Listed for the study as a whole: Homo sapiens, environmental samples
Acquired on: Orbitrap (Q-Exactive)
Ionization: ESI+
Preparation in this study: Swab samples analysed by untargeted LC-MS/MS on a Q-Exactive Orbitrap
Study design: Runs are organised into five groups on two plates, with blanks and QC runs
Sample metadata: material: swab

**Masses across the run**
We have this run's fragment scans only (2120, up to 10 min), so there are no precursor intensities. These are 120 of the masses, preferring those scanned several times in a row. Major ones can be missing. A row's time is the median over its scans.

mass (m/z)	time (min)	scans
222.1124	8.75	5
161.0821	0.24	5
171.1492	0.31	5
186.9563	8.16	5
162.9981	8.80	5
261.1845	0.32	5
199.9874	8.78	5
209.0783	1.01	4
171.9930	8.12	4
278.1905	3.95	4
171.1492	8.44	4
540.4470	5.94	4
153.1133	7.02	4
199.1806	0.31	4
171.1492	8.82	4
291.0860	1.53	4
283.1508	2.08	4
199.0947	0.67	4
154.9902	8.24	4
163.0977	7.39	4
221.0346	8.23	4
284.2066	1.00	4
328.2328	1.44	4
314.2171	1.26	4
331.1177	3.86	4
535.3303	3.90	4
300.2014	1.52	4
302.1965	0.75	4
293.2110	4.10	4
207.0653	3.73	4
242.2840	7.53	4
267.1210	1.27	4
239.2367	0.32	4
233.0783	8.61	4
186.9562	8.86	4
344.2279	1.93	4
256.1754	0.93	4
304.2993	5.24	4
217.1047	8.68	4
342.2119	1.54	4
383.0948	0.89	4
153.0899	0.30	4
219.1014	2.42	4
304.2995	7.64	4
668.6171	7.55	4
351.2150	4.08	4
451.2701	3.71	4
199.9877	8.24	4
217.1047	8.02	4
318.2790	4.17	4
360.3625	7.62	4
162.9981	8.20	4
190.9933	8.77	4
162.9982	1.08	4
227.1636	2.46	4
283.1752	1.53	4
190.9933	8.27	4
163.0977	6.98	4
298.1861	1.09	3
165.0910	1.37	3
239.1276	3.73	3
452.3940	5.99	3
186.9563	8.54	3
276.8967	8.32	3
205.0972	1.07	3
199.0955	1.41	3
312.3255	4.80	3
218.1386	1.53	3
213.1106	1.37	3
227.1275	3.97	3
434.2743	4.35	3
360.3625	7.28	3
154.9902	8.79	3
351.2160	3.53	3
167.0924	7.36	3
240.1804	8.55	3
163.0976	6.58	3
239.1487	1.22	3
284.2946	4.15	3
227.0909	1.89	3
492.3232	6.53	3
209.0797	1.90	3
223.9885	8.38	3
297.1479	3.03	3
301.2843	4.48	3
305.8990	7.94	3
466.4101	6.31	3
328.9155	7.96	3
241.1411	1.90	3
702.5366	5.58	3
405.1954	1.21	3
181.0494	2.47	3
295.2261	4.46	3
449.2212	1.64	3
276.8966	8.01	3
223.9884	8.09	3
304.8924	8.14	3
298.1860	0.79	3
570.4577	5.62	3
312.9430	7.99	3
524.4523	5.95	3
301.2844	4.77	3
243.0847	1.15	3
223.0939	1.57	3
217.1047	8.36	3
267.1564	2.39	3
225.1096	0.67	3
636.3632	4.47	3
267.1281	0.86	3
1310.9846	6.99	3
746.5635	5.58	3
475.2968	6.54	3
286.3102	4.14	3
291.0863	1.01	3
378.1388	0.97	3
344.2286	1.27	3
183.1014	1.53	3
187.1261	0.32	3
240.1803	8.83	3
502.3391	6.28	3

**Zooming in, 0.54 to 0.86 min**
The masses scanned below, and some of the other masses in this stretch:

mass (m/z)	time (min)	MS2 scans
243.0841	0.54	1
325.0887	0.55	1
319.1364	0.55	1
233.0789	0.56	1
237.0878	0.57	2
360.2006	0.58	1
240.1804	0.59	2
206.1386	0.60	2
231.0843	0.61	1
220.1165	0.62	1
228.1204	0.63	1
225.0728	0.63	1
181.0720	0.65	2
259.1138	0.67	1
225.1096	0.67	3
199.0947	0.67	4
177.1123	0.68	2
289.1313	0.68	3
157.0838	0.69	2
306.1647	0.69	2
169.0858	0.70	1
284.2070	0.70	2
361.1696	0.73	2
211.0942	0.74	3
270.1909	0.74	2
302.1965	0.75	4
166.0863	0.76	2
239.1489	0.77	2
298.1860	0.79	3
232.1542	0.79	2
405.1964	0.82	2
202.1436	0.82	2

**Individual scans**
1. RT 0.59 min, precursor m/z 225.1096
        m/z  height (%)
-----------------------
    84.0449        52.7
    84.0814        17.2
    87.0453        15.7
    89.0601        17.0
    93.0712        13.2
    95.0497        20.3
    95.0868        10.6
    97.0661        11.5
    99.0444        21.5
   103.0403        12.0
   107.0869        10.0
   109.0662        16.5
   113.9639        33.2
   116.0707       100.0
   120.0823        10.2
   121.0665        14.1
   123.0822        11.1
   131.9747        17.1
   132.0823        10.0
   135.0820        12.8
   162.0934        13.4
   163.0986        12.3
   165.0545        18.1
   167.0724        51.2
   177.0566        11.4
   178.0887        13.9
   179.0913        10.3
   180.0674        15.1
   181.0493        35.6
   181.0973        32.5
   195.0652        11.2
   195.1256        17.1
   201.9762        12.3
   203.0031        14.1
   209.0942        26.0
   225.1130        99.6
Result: Low-mass fragments fit 116.0707 C5H10NO2+, 99.0444 C5H7O2+, 89.0601 C4H9O2+.

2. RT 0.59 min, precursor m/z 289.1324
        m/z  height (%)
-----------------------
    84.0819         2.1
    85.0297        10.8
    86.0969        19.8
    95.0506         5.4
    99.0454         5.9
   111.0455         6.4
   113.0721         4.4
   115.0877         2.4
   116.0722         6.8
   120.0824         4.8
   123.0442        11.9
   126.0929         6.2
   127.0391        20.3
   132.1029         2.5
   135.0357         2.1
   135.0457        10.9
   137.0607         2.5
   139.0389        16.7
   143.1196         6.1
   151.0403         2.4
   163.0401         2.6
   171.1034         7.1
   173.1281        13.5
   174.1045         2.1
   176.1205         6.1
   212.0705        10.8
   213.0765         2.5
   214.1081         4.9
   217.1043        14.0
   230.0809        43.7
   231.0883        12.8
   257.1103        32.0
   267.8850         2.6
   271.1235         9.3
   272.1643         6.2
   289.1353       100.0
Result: Low-mass fragments fit 127.0391 C6H7O3+, 123.0442 C7H7O2+, 86.0969 C5H12N+.

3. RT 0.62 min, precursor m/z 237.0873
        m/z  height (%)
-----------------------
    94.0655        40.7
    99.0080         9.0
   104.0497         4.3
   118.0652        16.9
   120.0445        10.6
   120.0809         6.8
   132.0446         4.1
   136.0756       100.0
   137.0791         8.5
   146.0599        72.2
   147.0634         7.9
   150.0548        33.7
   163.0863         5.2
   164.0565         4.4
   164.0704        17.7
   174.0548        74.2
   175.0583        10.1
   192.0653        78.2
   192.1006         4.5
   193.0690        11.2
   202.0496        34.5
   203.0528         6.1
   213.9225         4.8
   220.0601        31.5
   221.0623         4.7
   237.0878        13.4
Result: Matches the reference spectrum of Formylkynurenine. Formula C11H12N2O4, ion [M+H]+, structure NC(CC(=O)c1ccccc1NC=O)C(=O)O.
Peaks: 94.0655 = C6H8N+ | 99.0080 = C4H3O3+ | 104.0497 = C7H6N+ | 118.0652 = C8H8N+ | 120.0445 = C7H6NO+ (piece *c1ccccc1NC=O) | 132.0446 = C8H6NO+ | 136.0756 = C8H10NO+ | 146.0599 = C9H8NO+ | 150.0548 = C8H8NO2+ (piece *C(=O)c1ccccc1NC=O) | 163.0863 = C9H11N2O+ | 164.0704 = C9H10NO2+ (piece *CC(=O)c1ccccc1NC=O) | 174.0548 = C10H8NO2+ | 192.0653 = C10H10NO3+ | 202.0496 = C11H8NO3+ | 220.0601 = C11H10NO4+ | 237.0878 = C11H13N2O4+ precursor

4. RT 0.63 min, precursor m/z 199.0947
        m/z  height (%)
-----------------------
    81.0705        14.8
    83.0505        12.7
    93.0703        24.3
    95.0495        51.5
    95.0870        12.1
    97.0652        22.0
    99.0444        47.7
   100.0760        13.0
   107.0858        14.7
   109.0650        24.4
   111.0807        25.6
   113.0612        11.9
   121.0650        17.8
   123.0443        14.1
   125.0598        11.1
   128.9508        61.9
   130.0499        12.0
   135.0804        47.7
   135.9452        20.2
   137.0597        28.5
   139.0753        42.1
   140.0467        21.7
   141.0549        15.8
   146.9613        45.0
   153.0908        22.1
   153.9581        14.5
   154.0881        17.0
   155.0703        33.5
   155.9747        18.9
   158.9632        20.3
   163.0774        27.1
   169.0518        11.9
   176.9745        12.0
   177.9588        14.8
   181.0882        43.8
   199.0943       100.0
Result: The ion is C8H16NaO4+. This ion alone may not settle the call.

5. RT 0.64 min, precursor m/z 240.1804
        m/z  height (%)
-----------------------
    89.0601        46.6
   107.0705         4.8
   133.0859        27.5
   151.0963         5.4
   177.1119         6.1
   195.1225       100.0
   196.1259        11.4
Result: [M+NH4]+ of C10H22O5, probably 3,6,9,12-Tetraoxatetradecan-1-ol, CCOCCOCCOCCOCCO. Confidence 0.73. Class: Organooxygen compounds.
Peaks: 89.0601 = C4H9O2+ | 107.0705 = C4H11O3+ (piece *OCCOCCO) | 151.0963 = C6H15O4+ (piece *OCCOCCOCCO) | 177.1119 = C8H17O4+ | 195.1225 = C8H19O5+
Candidates for C10H22O5 [M+NH4]+, with the chance of each: 3,6,9,12-Tetraoxatetradecan-1-ol, CCOCCOCCOCCOCCO 73% | not listed 27%

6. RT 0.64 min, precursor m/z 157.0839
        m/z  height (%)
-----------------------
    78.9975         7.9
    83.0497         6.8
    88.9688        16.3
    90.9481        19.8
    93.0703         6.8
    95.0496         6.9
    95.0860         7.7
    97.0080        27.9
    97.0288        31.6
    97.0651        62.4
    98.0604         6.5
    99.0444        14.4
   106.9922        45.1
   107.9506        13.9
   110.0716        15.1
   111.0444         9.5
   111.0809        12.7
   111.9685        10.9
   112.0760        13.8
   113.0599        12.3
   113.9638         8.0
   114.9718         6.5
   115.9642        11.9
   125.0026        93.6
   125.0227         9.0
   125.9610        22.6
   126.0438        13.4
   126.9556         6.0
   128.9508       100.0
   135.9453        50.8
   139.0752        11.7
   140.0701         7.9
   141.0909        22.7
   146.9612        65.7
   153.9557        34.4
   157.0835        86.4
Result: Ion formula probably C6H14NaO3+. The call may need more than this one scan. Much of the strong signal is not assigned to this ion.

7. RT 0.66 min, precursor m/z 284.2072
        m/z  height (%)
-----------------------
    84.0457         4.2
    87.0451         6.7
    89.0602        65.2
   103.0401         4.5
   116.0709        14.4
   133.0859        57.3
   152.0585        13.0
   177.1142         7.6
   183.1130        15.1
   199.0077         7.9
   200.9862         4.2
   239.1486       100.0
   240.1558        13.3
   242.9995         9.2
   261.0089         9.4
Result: Ion formula probably C12H30NO6+. Confidence 0.58.
Peaks: 89.0602 = C4H9O2+ | 239.1486 = C10H23O6+
Candidates for C12H26O6 [M+NH4]+, with the chance of each: 3,6,9,12,15-Pentaoxaheptadecan-1-ol, CCOCCOCCOCCOCCOCCO 25% | not listed 75%

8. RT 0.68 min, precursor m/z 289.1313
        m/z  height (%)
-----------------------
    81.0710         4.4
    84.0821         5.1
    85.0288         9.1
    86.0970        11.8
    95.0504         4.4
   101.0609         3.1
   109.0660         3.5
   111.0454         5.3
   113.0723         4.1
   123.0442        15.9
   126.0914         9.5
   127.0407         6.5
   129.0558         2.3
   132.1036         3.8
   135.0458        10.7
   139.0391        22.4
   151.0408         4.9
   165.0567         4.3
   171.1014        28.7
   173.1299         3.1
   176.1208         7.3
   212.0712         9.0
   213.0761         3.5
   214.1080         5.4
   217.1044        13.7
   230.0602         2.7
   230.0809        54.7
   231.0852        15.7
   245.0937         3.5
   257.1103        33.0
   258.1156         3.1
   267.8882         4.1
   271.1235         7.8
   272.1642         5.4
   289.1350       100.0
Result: Low-mass fragments fit 139.0391 C7H7O3+, 126.0914 C7H12NO+, 123.0442 C7H7O2+, 86.0970 C5H12N+, 85.0288 C4H5O2+.

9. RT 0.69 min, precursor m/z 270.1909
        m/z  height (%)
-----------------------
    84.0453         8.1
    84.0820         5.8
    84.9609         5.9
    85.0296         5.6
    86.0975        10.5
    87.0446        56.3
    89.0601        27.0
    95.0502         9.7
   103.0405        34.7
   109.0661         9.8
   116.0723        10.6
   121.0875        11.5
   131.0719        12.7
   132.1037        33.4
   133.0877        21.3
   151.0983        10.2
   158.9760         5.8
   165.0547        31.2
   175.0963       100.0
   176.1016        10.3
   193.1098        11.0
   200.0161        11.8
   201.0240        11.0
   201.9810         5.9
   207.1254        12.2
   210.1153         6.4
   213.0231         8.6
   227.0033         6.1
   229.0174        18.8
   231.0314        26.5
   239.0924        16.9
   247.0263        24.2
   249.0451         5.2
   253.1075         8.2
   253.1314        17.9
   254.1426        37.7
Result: Not annotated.

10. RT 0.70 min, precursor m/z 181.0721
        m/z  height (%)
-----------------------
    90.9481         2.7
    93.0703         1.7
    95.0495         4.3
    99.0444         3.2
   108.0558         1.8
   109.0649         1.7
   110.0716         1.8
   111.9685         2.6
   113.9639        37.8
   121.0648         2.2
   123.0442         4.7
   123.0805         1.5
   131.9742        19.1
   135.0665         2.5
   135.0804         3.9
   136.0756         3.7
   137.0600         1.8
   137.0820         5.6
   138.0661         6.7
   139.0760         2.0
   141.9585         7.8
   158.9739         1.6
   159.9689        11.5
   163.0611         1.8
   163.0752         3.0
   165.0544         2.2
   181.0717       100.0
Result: Ion formula probably C7H9N4O2+.

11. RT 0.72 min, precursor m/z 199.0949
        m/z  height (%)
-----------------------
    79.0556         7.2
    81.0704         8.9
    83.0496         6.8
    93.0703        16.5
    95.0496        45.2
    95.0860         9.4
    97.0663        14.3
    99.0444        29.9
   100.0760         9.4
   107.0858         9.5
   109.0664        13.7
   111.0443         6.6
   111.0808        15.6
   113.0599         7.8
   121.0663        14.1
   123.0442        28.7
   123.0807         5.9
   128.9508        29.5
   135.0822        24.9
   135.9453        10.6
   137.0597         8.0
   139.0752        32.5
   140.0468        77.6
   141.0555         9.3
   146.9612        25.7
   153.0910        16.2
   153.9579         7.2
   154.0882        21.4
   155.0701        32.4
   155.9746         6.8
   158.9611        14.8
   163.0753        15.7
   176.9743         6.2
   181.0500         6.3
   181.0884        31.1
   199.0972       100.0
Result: Low-mass fragments fit 141.0555 C7H9O3+, 123.0807 C8H11O+, 123.0442 C7H7O2+, 113.0599 C6H9O2+, 111.0808 C7H11O+, 111.0443 C6H7O2+, 107.0858 C8H11+, 99.0444 C5H7O2+, 95.0496 C6H7O+.

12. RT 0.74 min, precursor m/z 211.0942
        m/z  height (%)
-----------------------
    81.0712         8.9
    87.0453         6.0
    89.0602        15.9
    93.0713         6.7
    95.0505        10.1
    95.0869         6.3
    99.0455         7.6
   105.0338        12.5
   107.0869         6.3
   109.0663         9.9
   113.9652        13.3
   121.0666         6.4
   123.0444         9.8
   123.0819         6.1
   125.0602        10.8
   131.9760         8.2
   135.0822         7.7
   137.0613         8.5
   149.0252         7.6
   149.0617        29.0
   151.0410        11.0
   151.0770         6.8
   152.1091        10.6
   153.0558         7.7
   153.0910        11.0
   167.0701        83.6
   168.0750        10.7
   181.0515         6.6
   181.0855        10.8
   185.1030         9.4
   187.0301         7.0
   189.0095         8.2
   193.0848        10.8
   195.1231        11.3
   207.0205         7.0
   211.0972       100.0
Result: Likely formula C11H14O4 ([M+H]+, ion C11H15O4+). Confidence 0.75.
Peaks: 89.0602 = C4H9O2+ | 105.0338 = C7H5O+ | 123.0444 = C7H7O2+ | 125.0602 = C7H9O2+ | 153.0910 = C9H13O2+ | 167.0701 = C9H11O3+ | 181.0855 = C10H13O3+ | 211.0972 = C11H15O4+ precursor

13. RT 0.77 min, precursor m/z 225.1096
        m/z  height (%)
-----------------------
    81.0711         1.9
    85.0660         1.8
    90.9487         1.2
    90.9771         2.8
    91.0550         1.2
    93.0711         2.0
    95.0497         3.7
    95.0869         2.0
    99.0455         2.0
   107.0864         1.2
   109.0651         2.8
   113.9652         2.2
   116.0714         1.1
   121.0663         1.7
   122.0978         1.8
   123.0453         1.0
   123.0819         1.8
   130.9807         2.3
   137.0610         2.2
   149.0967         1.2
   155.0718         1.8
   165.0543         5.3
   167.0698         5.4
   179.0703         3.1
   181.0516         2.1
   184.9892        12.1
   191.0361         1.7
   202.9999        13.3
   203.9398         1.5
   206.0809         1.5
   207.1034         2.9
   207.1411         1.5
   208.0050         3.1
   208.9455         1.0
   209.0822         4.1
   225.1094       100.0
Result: Ion formula probably C10H18NaO4+. This scan alone may not settle the call.

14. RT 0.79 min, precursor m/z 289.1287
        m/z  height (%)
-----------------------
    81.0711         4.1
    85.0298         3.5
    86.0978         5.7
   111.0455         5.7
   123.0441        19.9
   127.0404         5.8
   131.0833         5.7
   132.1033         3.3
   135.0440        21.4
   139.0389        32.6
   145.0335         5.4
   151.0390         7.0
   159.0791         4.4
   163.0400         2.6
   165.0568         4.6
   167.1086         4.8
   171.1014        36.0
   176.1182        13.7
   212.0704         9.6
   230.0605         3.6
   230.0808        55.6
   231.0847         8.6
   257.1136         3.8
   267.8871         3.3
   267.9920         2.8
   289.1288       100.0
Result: Likely formula C14H16N4O3 ([M+H]+, ion C14H17N4O3+). Confidence 0.74.
Peaks: 123.0441 = C7H7O2+ | 135.0440 = C8H7O2+ | 139.0389 = C7H7O3+ | 151.0390 = C8H7O3+ | 176.1182 = C10H14N3+ | 212.0704 = C13H10NO2+ | 230.0808 = C13H12NO3+ | 289.1288 = C14H17N4O3+ precursor

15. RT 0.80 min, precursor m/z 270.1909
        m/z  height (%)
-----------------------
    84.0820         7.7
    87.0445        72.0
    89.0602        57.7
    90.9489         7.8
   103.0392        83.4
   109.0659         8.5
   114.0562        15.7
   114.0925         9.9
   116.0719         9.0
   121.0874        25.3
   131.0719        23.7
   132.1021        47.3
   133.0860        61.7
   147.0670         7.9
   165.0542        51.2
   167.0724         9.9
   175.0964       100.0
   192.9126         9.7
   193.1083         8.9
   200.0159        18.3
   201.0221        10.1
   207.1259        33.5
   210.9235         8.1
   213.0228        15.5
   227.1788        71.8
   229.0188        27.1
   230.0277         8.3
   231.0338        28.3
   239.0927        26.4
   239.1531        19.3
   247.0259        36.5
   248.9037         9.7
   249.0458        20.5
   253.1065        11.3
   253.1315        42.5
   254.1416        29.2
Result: Ion formula probably C11H28NO6+.

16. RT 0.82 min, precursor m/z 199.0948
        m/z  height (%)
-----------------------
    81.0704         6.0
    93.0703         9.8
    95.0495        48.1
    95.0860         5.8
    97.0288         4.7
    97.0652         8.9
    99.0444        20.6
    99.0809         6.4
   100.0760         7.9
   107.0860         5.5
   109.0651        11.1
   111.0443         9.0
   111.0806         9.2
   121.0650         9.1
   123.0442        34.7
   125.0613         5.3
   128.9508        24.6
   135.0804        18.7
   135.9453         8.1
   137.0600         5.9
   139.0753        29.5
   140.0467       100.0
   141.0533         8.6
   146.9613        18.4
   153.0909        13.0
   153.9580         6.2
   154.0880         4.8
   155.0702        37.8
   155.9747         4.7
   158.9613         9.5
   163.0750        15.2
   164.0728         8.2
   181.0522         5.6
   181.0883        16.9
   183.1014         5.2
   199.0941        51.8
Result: Low-mass fragments fit 123.0442 C7H7O2+, 121.0650 C8H9O+, 111.0806 C7H11O+, 99.0809 C6H11O+.

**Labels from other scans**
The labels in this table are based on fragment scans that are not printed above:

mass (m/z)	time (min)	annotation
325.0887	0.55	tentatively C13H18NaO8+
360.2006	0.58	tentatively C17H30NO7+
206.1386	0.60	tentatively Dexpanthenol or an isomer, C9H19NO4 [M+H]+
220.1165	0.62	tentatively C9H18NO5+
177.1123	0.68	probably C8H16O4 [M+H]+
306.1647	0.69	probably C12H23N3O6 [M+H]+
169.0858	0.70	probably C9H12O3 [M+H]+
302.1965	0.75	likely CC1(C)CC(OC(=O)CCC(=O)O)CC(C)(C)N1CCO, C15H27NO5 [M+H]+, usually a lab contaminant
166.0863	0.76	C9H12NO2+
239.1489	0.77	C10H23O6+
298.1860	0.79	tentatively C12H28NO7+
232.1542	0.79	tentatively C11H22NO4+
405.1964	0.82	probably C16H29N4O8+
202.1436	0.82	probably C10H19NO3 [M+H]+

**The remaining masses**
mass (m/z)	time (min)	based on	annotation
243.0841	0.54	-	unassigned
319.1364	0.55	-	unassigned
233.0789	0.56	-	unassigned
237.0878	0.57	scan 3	putatively Formylkynurenine, C11H12N2O4 [M+H]+
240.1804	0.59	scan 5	likely 3,6,9,12-Tetraoxatetradecan-1-ol, C10H22O5 [M+NH4]+, usually a lab contaminant
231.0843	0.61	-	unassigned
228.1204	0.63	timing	probably [M+Na]+ of the molecule that gives 206.1386 (tentatively Dexpanthenol or an isomer)
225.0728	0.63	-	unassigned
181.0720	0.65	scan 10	tentatively C7H9N4O2+
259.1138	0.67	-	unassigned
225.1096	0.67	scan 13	tentatively C10H18NaO4+
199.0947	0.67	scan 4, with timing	probably [M+Na]+ of the molecule that gives 177.1123 (C8H16O4)
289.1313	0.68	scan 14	probably C14H16N4O3 [M+H]+
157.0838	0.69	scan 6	tentatively C6H14NaO3+ (the spectrum may be mixed)
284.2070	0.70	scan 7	tentatively C12H30NO6+
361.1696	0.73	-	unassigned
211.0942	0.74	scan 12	probably C11H14O4 [M+H]+
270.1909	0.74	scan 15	tentatively C11H28NO6+

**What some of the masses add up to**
- At 0.60 min, 2 masses probably come from one molecule, tentatively Dexpanthenol or an isomer (C9H19NO4): 206.1386 [M+H]+ and 228.1204 [M+Na]+.
- At 0.68 min, 2 masses probably come from one molecule, C8H16O4: 177.1123 [M+H]+ and 199.0947 [M+Na]+.